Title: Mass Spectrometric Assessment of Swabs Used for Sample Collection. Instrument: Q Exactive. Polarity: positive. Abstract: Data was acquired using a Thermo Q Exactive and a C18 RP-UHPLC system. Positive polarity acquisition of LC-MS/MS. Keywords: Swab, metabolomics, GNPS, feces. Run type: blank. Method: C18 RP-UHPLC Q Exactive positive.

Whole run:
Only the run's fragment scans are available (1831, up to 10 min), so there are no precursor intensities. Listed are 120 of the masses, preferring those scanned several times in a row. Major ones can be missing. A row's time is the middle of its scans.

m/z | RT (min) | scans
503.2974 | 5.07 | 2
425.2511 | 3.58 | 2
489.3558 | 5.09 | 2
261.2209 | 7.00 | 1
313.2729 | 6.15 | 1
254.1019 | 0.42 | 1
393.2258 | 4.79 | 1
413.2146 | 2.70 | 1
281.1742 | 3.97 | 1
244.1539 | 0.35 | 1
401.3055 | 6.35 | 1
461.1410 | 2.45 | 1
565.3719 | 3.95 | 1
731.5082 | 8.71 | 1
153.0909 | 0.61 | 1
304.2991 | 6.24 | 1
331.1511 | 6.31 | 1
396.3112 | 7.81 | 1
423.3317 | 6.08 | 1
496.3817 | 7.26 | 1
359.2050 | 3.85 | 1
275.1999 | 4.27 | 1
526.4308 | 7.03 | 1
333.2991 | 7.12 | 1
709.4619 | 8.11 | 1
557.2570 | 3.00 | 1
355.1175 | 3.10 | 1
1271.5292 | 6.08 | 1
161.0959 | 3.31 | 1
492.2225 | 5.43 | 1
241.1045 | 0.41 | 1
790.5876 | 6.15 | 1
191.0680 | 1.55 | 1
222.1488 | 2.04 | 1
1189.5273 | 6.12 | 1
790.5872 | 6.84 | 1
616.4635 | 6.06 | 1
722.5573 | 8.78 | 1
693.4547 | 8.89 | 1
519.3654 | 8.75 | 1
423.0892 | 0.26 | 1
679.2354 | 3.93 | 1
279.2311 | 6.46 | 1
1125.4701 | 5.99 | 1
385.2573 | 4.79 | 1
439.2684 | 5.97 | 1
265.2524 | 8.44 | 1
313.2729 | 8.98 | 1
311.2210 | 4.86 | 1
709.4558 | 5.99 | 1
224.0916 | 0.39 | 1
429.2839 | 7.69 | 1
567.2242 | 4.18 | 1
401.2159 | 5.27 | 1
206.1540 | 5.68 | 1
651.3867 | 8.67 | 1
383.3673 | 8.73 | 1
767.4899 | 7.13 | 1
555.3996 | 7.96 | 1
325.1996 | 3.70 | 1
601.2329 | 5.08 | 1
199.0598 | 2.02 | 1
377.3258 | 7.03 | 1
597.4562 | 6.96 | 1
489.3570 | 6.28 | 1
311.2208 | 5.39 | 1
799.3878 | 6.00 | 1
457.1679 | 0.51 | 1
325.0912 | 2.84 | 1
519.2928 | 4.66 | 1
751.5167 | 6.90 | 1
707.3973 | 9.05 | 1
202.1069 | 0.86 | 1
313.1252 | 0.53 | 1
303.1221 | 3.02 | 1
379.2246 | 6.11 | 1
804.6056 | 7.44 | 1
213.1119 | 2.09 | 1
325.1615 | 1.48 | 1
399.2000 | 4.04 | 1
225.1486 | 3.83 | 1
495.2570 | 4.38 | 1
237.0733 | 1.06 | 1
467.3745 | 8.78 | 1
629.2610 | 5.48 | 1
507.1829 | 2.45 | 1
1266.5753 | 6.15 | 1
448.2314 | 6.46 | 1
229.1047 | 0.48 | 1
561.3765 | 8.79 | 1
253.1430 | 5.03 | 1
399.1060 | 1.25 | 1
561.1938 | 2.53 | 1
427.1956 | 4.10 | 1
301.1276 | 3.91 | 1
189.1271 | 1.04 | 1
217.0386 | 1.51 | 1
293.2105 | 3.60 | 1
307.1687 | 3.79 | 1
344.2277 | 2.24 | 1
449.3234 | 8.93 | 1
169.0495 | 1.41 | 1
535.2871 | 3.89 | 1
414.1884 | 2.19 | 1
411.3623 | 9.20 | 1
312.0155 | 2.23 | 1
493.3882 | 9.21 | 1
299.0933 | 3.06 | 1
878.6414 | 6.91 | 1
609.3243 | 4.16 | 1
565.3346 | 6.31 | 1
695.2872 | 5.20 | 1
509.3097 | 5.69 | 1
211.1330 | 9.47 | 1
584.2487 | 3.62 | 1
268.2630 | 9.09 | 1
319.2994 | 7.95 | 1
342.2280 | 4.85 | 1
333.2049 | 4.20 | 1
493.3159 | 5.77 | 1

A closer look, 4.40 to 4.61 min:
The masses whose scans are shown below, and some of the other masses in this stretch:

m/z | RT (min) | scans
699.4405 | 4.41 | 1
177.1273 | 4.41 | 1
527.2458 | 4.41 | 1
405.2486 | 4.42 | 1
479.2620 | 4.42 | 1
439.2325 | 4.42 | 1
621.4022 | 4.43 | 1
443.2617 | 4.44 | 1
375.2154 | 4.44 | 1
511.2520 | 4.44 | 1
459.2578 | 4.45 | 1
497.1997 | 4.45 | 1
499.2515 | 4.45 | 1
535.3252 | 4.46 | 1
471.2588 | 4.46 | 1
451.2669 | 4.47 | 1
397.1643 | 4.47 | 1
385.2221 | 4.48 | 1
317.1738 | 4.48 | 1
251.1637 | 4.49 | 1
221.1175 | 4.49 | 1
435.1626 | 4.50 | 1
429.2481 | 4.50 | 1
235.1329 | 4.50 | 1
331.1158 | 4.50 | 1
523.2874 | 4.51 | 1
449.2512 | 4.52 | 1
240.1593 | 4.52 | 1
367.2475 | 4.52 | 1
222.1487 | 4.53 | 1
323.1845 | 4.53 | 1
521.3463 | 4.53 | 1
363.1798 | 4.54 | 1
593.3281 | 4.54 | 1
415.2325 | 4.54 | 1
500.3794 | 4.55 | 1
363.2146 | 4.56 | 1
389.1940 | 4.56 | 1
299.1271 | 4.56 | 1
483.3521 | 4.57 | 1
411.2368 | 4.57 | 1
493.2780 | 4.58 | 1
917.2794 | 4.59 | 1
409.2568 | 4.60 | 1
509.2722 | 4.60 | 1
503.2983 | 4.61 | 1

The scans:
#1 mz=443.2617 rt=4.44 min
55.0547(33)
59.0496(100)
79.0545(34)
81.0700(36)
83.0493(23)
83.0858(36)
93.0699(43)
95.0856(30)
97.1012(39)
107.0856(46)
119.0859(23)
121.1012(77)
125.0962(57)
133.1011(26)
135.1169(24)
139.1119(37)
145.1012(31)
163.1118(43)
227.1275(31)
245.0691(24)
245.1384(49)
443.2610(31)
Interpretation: Ion formula probably C23H39O8+. A better scan would help confirm this.
Peak assignments: 55.0547: C4H7+; 59.0496: C3H7O+; 79.0545: C6H7+; 81.0700: C6H9+; 83.0493: C5H7O+; 83.0858: C6H11+; 93.0699: C7H9+; 95.0856: C7H11+; 97.1012: C7H13+; 107.0856: C8H11+; 119.0859: C9H11+; 135.1169: C10H15+; 139.1119: C9H15O+; 145.1012: C11H13+; 163.1118: C11H15O+; 227.1275: C12H19O4+; 245.1384: C12H21O5+; 443.2610: C23H39O8+ (precursor)

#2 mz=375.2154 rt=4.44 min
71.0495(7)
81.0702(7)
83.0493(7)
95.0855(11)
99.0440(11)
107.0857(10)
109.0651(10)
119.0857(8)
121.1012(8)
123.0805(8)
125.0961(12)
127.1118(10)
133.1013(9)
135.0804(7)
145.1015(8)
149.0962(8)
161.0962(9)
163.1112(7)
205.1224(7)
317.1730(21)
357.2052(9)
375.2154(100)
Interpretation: Ion formula probably C20H32NaO5+.
Peak assignments: 71.0495: C4H7O+; 81.0702: C6H9+; 83.0493: C5H7O+; 95.0855: C7H11+; 99.0440: C5H7O2+; 107.0857: C8H11+; 109.0651: C7H9O+; 119.0857: C9H11+; 127.1118: C8H15O+; 135.0804: C9H11O+; 145.1015: C11H13+; 149.0962: C10H13O+; 161.0962: C11H13O+; 163.1112: C11H15O+; 205.1224: C13H17O2+; 317.1730: C17H26NaO4+; 357.2052: C20H30NaO4+; 375.2154: C20H32NaO5+ (precursor)

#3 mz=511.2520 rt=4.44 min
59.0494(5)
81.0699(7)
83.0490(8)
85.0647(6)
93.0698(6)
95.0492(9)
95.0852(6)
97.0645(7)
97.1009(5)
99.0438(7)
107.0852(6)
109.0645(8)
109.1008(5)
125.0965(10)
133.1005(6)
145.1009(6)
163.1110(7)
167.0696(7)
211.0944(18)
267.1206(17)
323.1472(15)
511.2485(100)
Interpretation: By mass alone: 145.1009 C11H13+, 109.1008 C8H13+, 107.0852 C8H11+, 97.1009 C7H13+, 95.0852 C7H11+, 95.0492 C6H7O+, 93.0698 C7H9+, 85.0647 C5H9O+, 83.0490 C5H7O+, 81.0699 C6H9+, 59.0494 C3H7O+. No confident formula. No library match.

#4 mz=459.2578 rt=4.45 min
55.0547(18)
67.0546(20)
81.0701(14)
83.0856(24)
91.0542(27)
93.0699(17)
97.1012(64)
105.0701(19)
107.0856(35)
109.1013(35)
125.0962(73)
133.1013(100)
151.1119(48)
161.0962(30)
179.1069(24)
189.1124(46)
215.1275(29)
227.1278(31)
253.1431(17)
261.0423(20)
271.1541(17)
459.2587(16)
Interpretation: Ion formula probably C23H39O9+.
Peak assignments: 55.0547: C4H7+; 67.0546: C5H7+; 81.0701: C6H9+; 83.0856: C6H11+; 91.0542: C7H7+; 93.0699: C7H9+; 97.1012: C7H13+; 105.0701: C8H9+; 107.0856: C8H11+; 109.1013: C8H13+; 151.1119: C10H15O+; 161.0962: C11H13O+; 179.1069: C11H15O2+; 189.1124: C9H17O4+; 215.1275: C11H19O4+; 227.1278: C12H19O4+; 253.1431: C14H21O4+; 271.1541: C14H23O5+; 459.2587: C23H39O9+ (precursor)

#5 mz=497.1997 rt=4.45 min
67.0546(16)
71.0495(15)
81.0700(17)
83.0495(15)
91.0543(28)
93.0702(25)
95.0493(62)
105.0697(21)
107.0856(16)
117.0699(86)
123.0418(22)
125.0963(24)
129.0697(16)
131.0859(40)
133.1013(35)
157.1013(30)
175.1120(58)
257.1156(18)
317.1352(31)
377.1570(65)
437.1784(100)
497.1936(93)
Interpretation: Mass differences fit C2H4O2 to 437.1784. By mass alone: 157.1013 C12H13+, 131.0859 C10H11+, 129.0697 C10H9+, 117.0699 C9H9+, 107.0856 C8H11+, 105.0697 C8H9+, 95.0493 C6H7O+, 93.0702 C7H9+, 91.0543 C7H7+, 83.0495 C5H7O+, 81.0700 C6H9+, 71.0495 C4H7O+, 67.0546 C5H7+. Commonly read as 91.0543 (benzyl or tropylium), though other structures fit. Candidate ion formulas, none certain: C22H34NaO11+ 0.21. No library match.

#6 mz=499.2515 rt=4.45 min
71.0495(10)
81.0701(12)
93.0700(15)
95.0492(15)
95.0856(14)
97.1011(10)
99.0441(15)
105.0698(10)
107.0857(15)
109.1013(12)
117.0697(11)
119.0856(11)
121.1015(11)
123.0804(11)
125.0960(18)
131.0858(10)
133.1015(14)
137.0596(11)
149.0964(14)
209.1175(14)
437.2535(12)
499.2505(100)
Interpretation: By mass alone: 149.0964 C10H13O+, 131.0858 C10H11+, 119.0856 C9H11+, 117.0697 C9H9+, 109.1013 C8H13+, 107.0857 C8H11+, 105.0698 C8H9+, 99.0441 C5H7O2+, 97.1011 C7H13+, 95.0856 C7H11+, 95.0492 C6H7O+, 93.0700 C7H9+, 81.0701 C6H9+, 71.0495 C4H7O+. Candidate ion formulas, none certain: C25H39O10+ 0.27; C23H40NaO10+ 0.09. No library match.

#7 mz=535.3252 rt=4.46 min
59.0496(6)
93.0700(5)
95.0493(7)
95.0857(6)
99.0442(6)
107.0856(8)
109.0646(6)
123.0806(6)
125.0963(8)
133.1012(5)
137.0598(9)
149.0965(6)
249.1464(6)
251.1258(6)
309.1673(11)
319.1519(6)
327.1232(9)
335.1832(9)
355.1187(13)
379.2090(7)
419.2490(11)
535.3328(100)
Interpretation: By mass alone: 149.0965 C10H13O+, 109.0646 C7H9O+, 107.0856 C8H11+, 99.0442 C5H7O2+, 95.0857 C7H11+, 95.0493 C6H7O+, 93.0700 C7H9+, 59.0496 C3H7O+. No confident formula. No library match.

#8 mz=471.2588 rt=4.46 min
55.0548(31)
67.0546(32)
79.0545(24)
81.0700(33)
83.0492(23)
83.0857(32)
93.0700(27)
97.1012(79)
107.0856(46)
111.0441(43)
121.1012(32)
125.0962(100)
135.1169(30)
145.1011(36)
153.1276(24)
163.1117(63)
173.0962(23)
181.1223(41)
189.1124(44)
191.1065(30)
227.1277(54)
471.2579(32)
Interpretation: Ion formula probably C24H39O9+.
Peak assignments: 55.0548: C4H7+; 67.0546: C5H7+; 79.0545: C6H7+; 81.0700: C6H9+; 83.0492: C5H7O+; 83.0857: C6H11+; 93.0700: C7H9+; 97.1012: C7H13+; 107.0856: C8H11+; 111.0441: C6H7O2+; 135.1169: C10H15+; 145.1011: C11H13+; 153.1276: C10H17O+; 163.1117: C11H15O+; 173.0962: C12H13O+; 181.1223: C11H17O2+; 189.1124: C9H17O4+; 191.1065: C12H15O2+; 227.1277: C12H19O4+; 471.2579: C24H39O9+ (precursor)

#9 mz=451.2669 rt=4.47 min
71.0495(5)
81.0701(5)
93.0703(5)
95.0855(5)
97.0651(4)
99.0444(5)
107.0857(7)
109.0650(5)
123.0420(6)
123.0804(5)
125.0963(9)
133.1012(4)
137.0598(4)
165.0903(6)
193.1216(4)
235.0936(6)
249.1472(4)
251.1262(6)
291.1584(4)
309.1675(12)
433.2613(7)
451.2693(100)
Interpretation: By mass alone: 109.0650 C7H9O+, 107.0857 C8H11+, 99.0444 C5H7O2+, 97.0651 C6H9O+, 95.0855 C7H11+, 93.0703 C7H9+, 81.0701 C6H9+, 71.0495 C4H7O+. No confident formula. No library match.

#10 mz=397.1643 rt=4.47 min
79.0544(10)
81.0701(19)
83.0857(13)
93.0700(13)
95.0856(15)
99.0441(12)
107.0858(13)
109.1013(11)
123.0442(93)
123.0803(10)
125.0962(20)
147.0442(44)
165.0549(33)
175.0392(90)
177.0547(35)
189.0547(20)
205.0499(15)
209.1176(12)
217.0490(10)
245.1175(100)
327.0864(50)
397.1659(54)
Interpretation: Ion formula probably C23H25O6+.
Peak assignments: 79.0544: C6H7+; 81.0701: C6H9+; 83.0857: C6H11+; 93.0700: C7H9+; 95.0856: C7H11+; 99.0441: C5H7O2+; 107.0858: C8H11+; 109.1013: C8H13+; 123.0442: C7H7O2+; 147.0442: C9H7O2+; 165.0549: C9H9O3+; 175.0392: C10H7O3+; 177.0547: C10H9O3+; 189.0547: C11H9O3+; 205.0499: C11H9O4+; 209.1176: C12H17O3+; 217.0490: C12H9O4+; 245.1175: C15H17O3+; 327.0864: C18H15O6+; 397.1659: C23H25O6+ (precursor)

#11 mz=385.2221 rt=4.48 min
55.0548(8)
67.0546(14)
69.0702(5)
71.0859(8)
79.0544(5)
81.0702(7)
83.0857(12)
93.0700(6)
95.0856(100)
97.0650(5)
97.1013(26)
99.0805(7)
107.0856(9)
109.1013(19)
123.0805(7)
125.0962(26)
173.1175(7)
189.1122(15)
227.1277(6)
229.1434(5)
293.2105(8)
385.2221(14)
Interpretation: Ion formula probably C20H33O7+. A better scan would help confirm this.
Peak assignments: 55.0548: C4H7+; 67.0546: C5H7+; 69.0702: C5H9+; 71.0859: C5H11+; 79.0544: C6H7+; 81.0702: C6H9+; 83.0857: C6H11+; 93.0700: C7H9+; 95.0856: C7H11+; 97.0650: C6H9O+; 97.1013: C7H13+; 99.0805: C6H11O+; 107.0856: C8H11+; 109.1013: C8H13+; 173.1175: C9H17O3+; 189.1122: C9H17O4+; 227.1277: C12H19O4+; 229.1434: C12H21O4+; 293.2105: C18H29O3+; 385.2221: C20H33O7+ (precursor)

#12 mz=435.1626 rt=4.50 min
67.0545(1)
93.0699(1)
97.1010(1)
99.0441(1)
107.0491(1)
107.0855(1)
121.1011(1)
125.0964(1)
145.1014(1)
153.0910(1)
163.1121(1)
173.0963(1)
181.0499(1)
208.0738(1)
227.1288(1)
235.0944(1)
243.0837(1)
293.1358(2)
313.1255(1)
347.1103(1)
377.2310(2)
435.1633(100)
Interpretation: Ion formula probably C20H28NaO9+.
Peak assignments: 67.0545: C5H7+; 93.0699: C7H9+; 97.1010: C7H13+; 99.0441: C5H7O2+; 107.0491: C7H7O+; 107.0855: C8H11+; 145.1014: C11H13+; 153.0910: C9H13O2+; 163.1121: C11H15O+; 173.0963: C12H13O+; 181.0499: C9H9O4+; 208.0738: C11H12O4+•; 227.1288: C12H19O4+; 235.0944: C11H16NaO4+; 243.0837: C9H16NaO6+; 293.1358: C14H22NaO5+; 313.1255: C13H22NaO7+; 347.1103: C16H20NaO7+; 435.1633: C20H28NaO9+ (precursor)

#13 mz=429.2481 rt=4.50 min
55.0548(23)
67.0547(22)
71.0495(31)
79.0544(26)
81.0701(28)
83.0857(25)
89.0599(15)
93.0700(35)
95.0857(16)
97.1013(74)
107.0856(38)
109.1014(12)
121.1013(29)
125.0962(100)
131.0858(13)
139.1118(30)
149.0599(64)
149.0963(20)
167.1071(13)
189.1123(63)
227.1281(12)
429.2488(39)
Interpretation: Ion C22H37O8+, likely [M+H]+ of C22H36O8; structure open.
Peak assignments: 55.0548: C4H7+; 67.0547: C5H7+; 71.0495: C4H7O+; 79.0544: C6H7+; 81.0701: C6H9+; 83.0857: C6H11+; 89.0599: C4H9O2+; 93.0700: C7H9+; 95.0857: C7H11+; 97.1013: C7H13+; 107.0856: C8H11+; 109.1014: C8H13+; 131.0858: C10H11+; 139.1118: C9H15O+; 149.0599: C9H9O2+; 149.0963: C10H13O+; 167.1071: C10H15O2+; 189.1123: C9H17O4+; 227.1281: C12H19O4+; 429.2488: C22H37O8+ (precursor)

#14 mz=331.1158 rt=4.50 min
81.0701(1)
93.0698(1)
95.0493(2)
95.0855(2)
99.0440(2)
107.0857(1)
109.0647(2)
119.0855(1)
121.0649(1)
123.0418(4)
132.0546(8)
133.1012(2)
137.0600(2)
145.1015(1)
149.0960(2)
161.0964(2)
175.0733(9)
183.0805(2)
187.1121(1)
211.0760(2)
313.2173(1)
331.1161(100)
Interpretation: Ion formula probably C16H20NaO6+.
Peak assignments: 81.0701: C6H9+; 93.0698: C7H9+; 95.0493: C6H7O+; 95.0855: C7H11+; 99.0440: C5H7O2+; 107.0857: C8H11+; 109.0647: C7H9O+; 119.0855: C9H11+; 121.0649: C8H9O+; 123.0418: C5H8NaO2+; 137.0600: C8H9O2+; 145.1015: C11H13+; 149.0960: C10H13O+; 161.0964: C11H13O+; 175.0733: C9H12NaO2+; 183.0805: C13H11O+; 187.1121: C13H15O+; 211.0760: C14H11O2+; 331.1161: C16H20NaO6+ (precursor)

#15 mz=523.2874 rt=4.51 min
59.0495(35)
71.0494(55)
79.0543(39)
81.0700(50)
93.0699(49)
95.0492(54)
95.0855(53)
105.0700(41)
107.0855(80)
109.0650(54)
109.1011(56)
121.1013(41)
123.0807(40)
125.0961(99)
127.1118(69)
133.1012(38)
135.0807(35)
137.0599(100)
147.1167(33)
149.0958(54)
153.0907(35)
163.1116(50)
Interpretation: By mass alone: 163.1116 C11H15O+, 147.1167 C11H15+, 135.0807 C9H11O+, 127.1118 C8H15O+, 109.1011 C8H13+, 109.0650 C7H9O+, 107.0855 C8H11+, 105.0700 C8H9+, 95.0855 C7H11+, 95.0492 C6H7O+, 93.0699 C7H9+, 81.0700 C6H9+, 79.0543 C6H7+, 71.0494 C4H7O+, 59.0495 C3H7O+. Candidate ion formulas, none certain: C32H43O4S+ 0.27; C28H43O9+ 0.14. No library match.

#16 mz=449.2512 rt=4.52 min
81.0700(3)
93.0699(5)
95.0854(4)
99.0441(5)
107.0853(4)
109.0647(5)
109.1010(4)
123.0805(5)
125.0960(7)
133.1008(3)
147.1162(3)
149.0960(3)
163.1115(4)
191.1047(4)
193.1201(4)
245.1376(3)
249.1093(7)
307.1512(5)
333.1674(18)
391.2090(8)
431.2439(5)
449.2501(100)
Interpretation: Ion formula probably C23H38NaO7+. A better scan would help confirm this.
Peak assignments: 81.0700: C6H9+; 93.0699: C7H9+; 95.0854: C7H11+; 99.0441: C5H7O2+; 107.0853: C8H11+; 109.0647: C7H9O+; 109.1010: C8H13+; 147.1162: C11H15+; 149.0960: C10H13O+; 163.1115: C11H15O+; 191.1047: C10H16NaO2+; 193.1201: C10H18NaO2+; 245.1376: C12H21O5+; 249.1093: C12H18NaO4+; 307.1512: C15H24NaO5+; 333.1674: C17H26NaO5+; 391.2090: C20H32NaO6+; 449.2501: C23H38NaO7+ (precursor)

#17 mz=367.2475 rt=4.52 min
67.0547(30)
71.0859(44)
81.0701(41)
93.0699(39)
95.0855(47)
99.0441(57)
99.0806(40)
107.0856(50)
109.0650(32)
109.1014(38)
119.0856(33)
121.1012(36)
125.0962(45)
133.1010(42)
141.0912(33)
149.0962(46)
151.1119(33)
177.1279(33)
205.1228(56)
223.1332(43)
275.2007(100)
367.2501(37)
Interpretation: Ion formula probably C21H35O5+. This ion alone may not settle the call.
Peak assignments: 67.0547: C5H7+; 71.0859: C5H11+; 81.0701: C6H9+; 93.0699: C7H9+; 95.0855: C7H11+; 99.0441: C5H7O2+; 99.0806: C6H11O+; 107.0856: C8H11+; 109.0650: C7H9O+; 109.1014: C8H13+; 119.0856: C9H11+; 141.0912: C8H13O2+; 149.0962: C10H13O+; 151.1119: C10H15O+; 177.1279: C12H17O+; 205.1228: C13H17O2+; 223.1332: C13H19O3+; 275.2007: C18H27O2+; 367.2501: C21H35O5+ (precursor)

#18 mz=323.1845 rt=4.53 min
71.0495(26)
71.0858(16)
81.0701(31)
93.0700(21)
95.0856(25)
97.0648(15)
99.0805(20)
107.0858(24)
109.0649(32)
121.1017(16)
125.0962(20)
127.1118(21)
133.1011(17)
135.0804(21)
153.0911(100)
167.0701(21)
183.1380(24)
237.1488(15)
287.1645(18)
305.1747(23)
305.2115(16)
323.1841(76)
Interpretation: Ion formula probably C18H27O5+. A better scan would help confirm this.
Peak assignments: 71.0495: C4H7O+; 71.0858: C5H11+; 81.0701: C6H9+; 93.0700: C7H9+; 95.0856: C7H11+; 97.0648: C6H9O+; 99.0805: C6H11O+; 107.0858: C8H11+; 109.0649: C7H9O+; 127.1118: C8H15O+; 135.0804: C9H11O+; 153.0911: C9H13O2+; 167.0701: C9H11O3+; 183.1380: C11H19O2+; 237.1488: C14H21O3+; 287.1645: C18H23O3+; 305.1747: C18H25O4+; 323.1841: C18H27O5+ (precursor)

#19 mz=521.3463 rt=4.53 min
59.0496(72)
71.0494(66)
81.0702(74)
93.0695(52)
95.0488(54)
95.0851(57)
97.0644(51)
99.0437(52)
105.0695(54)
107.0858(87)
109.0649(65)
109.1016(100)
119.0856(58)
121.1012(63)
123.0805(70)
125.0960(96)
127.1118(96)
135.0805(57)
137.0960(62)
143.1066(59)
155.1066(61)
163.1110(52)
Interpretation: Ion formula probably C30H49O7+. This ion alone may not settle the call.
Peak assignments: 59.0496: C3H7O+; 71.0494: C4H7O+; 81.0702: C6H9+; 93.0695: C7H9+; 95.0488: C6H7O+; 95.0851: C7H11+; 97.0644: C6H9O+; 99.0437: C5H7O2+; 105.0695: C8H9+; 107.0858: C8H11+; 109.0649: C7H9O+; 109.1016: C8H13+; 119.0856: C9H11+; 127.1118: C8H15O+; 135.0805: C9H11O+; 137.0960: C9H13O+; 143.1066: C8H15O2+; 155.1066: C9H15O2+; 163.1110: C11H15O+

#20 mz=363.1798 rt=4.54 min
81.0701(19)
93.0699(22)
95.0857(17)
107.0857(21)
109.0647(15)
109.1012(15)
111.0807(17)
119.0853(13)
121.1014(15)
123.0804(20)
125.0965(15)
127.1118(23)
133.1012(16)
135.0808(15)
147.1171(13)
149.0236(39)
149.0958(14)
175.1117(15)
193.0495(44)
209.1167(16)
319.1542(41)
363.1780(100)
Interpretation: Ion formula probably C20H27O6+.
Peak assignments: 81.0701: C6H9+; 93.0699: C7H9+; 95.0857: C7H11+; 107.0857: C8H11+; 109.0647: C7H9O+; 109.1012: C8H13+; 111.0807: C7H11O+; 119.0853: C9H11+; 127.1118: C8H15O+; 135.0808: C9H11O+; 147.1171: C11H15+; 149.0236: C8H5O3+; 149.0958: C10H13O+; 175.1117: C12H15O+; 193.0495: C10H9O4+; 209.1167: C12H17O3+; 319.1542: C18H23O5+; 363.1780: C20H27O6+ (precursor)

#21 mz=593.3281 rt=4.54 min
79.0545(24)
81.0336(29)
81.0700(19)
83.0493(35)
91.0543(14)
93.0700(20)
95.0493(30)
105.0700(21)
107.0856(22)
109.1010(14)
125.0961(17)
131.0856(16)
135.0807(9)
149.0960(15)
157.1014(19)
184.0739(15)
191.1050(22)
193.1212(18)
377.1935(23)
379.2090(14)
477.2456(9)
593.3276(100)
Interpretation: By mass alone: 157.1014 C12H13+, 149.0960 C10H13O+, 135.0807 C9H11O+, 131.0856 C10H11+, 109.1010 C8H13+, 107.0856 C8H11+, 105.0700 C8H9+, 95.0493 C6H7O+, 93.0700 C7H9+, 91.0543 C7H7+, 83.0493 C5H7O+, 81.0700 C6H9+, 81.0336 C5H5O+, 79.0545 C6H7+. Commonly read as 91.0543 (benzyl or tropylium), though other structures fit. No confident formula. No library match.

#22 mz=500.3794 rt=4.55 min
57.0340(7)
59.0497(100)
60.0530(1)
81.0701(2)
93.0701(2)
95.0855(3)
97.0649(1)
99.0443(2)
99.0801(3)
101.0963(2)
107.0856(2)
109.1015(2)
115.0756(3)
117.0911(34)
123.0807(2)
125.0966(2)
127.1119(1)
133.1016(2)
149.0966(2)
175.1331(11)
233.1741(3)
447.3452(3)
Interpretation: [M+NH4]+ of C24H50O9; best candidate, uncertain: PPG (8), CC(O)COC(C)COC(C)COC(C)COC(C)COC(C)COC(C)COC(C)CO.
Peak assignments: 57.0340: C3H5O+; 59.0497: C3H7O+; 117.0911: C6H13O2+; 175.1331: C9H19O3+
Chance of each structure for C24H50O9 [M+NH4]+: PPG (8), CC(O)COC(C)COC(C)COC(C)COC(C)COC(C)COC(C)COC(C)CO: 0.58; CC(O)COC(C)COC(C)COC(C)COCC(C)OCC(C)OCC(C)OCC(C)O: 0.08; something else: 0.34

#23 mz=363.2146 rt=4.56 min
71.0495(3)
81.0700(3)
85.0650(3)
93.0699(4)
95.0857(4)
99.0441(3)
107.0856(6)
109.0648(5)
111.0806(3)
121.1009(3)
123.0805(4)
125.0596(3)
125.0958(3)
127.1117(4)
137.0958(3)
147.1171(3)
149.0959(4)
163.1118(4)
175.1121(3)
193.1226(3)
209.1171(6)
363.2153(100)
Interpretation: Ion formula probably C21H31O5+.
Peak assignments: 71.0495: C4H7O+; 81.0700: C6H9+; 85.0650: C5H9O+; 93.0699: C7H9+; 95.0857: C7H11+; 99.0441: C5H7O2+; 107.0856: C8H11+; 109.0648: C7H9O+; 111.0806: C7H11O+; 125.0596: C7H9O2+; 127.1117: C8H15O+; 137.0958: C9H13O+; 147.1171: C11H15+; 149.0959: C10H13O+; 163.1118: C11H15O+; 175.1121: C12H15O+; 193.1226: C12H17O2+; 209.1171: C12H17O3+; 363.2153: C21H31O5+ (precursor)

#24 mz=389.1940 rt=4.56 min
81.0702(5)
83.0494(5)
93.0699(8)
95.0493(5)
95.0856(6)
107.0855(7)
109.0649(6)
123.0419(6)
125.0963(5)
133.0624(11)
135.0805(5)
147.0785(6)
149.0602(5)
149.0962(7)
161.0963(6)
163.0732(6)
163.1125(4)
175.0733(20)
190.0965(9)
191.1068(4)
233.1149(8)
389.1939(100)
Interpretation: Ion formula probably C20H30NaO6+.
Peak assignments: 81.0702: C6H9+; 83.0494: C5H7O+; 93.0699: C7H9+; 95.0493: C6H7O+; 95.0856: C7H11+; 107.0855: C8H11+; 109.0649: C7H9O+; 123.0419: C5H8NaO2+; 133.0624: C7H10NaO+; 135.0805: C9H11O+; 147.0785: C8H12NaO+; 149.0602: C9H9O2+; 149.0962: C10H13O+; 161.0963: C11H13O+; 163.0732: C8H12NaO2+; 163.1125: C11H15O+; 175.0733: C9H12NaO2+; 191.1068: C12H15O2+; 233.1149: C12H18NaO3+; 389.1939: C20H30NaO6+ (precursor)

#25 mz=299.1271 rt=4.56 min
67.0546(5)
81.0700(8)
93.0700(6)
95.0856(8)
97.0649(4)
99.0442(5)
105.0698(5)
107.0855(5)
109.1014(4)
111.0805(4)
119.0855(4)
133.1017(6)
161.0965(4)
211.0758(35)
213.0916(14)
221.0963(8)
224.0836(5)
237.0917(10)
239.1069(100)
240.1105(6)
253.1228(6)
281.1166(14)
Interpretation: Composition C18H19O4+; not identified further.
Peak assignments: 67.0546: C5H7+; 81.0700: C6H9+; 93.0700: C7H9+; 95.0856: C7H11+; 97.0649: C6H9O+; 99.0442: C5H7O2+; 105.0698: C8H9+; 107.0855: C8H11+; 109.1014: C8H13+; 161.0965: C11H13O+; 211.0758: C14H11O2+; 213.0916: C14H13O2+; 221.0963: C16H13O+; 237.0917: C16H13O2+; 239.1069: C16H15O2+; 253.1228: C17H17O2+; 281.1166: C18H17O3+

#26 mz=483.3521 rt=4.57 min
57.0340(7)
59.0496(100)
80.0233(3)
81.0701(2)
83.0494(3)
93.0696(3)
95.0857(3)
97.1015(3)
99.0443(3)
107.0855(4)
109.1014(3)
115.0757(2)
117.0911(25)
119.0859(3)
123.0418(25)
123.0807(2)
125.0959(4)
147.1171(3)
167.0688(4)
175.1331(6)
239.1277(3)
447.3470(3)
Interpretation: Elutes with scan 22, and the two masses fit one molecule, C24H50O9, as [M+NH4]+ there and [M+H]+ here. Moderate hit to PPG (8), CC(CO)OCC(C)OCC(C)OCC(C)OCC(C)OCC(C)OCC(C)OCC(C)O; C24H50O9 as [M+H]+. The formula is firmer than the structure.
Peak assignments: 57.0340: C3H5O+; 59.0496: C3H7O+; 115.0757: C6H11O2+; 117.0911: C6H13O2+; 175.1331: C9H19O3+

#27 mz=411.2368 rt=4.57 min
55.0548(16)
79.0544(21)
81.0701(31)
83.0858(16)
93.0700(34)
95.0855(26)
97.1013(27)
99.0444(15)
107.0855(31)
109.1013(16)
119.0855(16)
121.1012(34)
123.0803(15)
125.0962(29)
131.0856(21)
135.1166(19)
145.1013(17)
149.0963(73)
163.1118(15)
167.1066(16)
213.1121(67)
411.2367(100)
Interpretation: Comes out with scan 13, and the two masses fit one molecule, C22H36O8, as [M+H]+ there and [M+H-H2O]+ here. That would make the ion C22H35O7+.
Peak assignments: 55.0548: C4H7+; 79.0544: C6H7+; 81.0701: C6H9+; 83.0858: C6H11+; 93.0700: C7H9+; 95.0855: C7H11+; 97.1013: C7H13+; 99.0444: C5H7O2+; 107.0855: C8H11+; 109.1013: C8H13+; 119.0855: C9H11+; 131.0856: C10H11+; 135.1166: C10H15+; 145.1013: C11H13+; 149.0963: C10H13O+; 163.1118: C11H15O+; 167.1066: C10H15O2+; 213.1121: C11H17O4+; 411.2367: C22H35O7+ (precursor)

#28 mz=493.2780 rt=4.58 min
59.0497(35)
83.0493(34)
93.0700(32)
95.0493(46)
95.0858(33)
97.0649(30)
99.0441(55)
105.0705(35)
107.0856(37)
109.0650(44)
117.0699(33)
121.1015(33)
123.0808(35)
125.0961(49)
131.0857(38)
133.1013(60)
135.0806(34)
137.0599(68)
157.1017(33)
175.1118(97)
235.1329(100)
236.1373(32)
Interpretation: By mass alone: 157.1017 C12H13+, 135.0806 C9H11O+, 131.0857 C10H11+, 117.0699 C9H9+, 109.0650 C7H9O+, 107.0856 C8H11+, 105.0705 C8H9+, 99.0441 C5H7O2+, 97.0649 C6H9O+, 95.0858 C7H11+, 95.0493 C6H7O+, 93.0700 C7H9+, 83.0493 C5H7O+, 59.0497 C3H7O+. Candidate ion formulas, none certain: C27H41O8+ 0.46. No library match. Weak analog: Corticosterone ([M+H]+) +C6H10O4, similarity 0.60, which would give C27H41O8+.

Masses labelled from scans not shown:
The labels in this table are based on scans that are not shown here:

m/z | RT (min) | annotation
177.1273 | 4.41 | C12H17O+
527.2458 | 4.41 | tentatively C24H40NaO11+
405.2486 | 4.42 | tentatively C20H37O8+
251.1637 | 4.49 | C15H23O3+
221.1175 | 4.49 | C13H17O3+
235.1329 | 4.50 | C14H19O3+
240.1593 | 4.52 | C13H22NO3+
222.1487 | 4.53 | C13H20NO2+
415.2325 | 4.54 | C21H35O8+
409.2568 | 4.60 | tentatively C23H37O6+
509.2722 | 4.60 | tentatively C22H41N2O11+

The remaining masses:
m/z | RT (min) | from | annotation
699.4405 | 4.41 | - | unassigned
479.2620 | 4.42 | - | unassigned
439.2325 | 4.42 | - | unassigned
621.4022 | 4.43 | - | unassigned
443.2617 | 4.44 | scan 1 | tentatively C23H39O8+
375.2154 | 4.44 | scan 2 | tentatively C20H32NaO5+
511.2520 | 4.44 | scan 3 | unassigned
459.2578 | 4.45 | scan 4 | tentatively C23H39O9+
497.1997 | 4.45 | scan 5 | unassigned
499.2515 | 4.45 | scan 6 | unassigned
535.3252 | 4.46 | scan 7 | unassigned
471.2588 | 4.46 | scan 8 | tentatively C24H39O9+
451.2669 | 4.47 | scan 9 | unassigned
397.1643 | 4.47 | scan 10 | tentatively C23H25O6+
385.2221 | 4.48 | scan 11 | tentatively C20H33O7+
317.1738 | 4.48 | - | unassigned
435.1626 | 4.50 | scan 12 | tentatively C20H28NaO9+
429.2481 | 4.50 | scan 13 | probably C22H36O8 [M+H]+
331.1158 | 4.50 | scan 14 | tentatively C16H20NaO6+
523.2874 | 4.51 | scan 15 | unassigned
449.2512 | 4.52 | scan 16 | tentatively C23H38NaO7+
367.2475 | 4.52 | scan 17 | tentatively C21H35O5+
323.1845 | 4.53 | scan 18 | tentatively C18H27O5+
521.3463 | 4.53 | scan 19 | tentatively C30H49O7+
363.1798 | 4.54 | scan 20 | tentatively C20H27O6+
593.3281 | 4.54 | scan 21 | unassigned
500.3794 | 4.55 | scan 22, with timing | probably [M+NH4]+ of the molecule that gives 483.3521 (tentatively PPG (8) or an isomer), usually a lab contaminant
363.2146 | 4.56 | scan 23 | tentatively C21H31O5+
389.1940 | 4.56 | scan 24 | tentatively C20H30NaO6+
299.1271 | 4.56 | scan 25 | C18H19O4+
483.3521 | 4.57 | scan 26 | tentatively PPG (8) or an isomer, C24H50O9 [M+H]+, usually a lab contaminant
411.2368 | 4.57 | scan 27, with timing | probably [M+H-H2O]+ of the molecule that gives 429.2481 (C22H36O8)
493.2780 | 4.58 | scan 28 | unassigned
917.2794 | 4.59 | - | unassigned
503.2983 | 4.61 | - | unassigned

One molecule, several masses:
- At 4.50 min, 2 masses probably come from one molecule, C22H36O8: 429.2481 [M+H]+ and 411.2368 [M+H-H2O]+.
- At 4.57 min, 2 masses probably come from one molecule, tentatively PPG (8) or an isomer (C24H50O9), usually a lab contaminant: 483.3521 [M+H]+ and 500.3794 [M+NH4]+.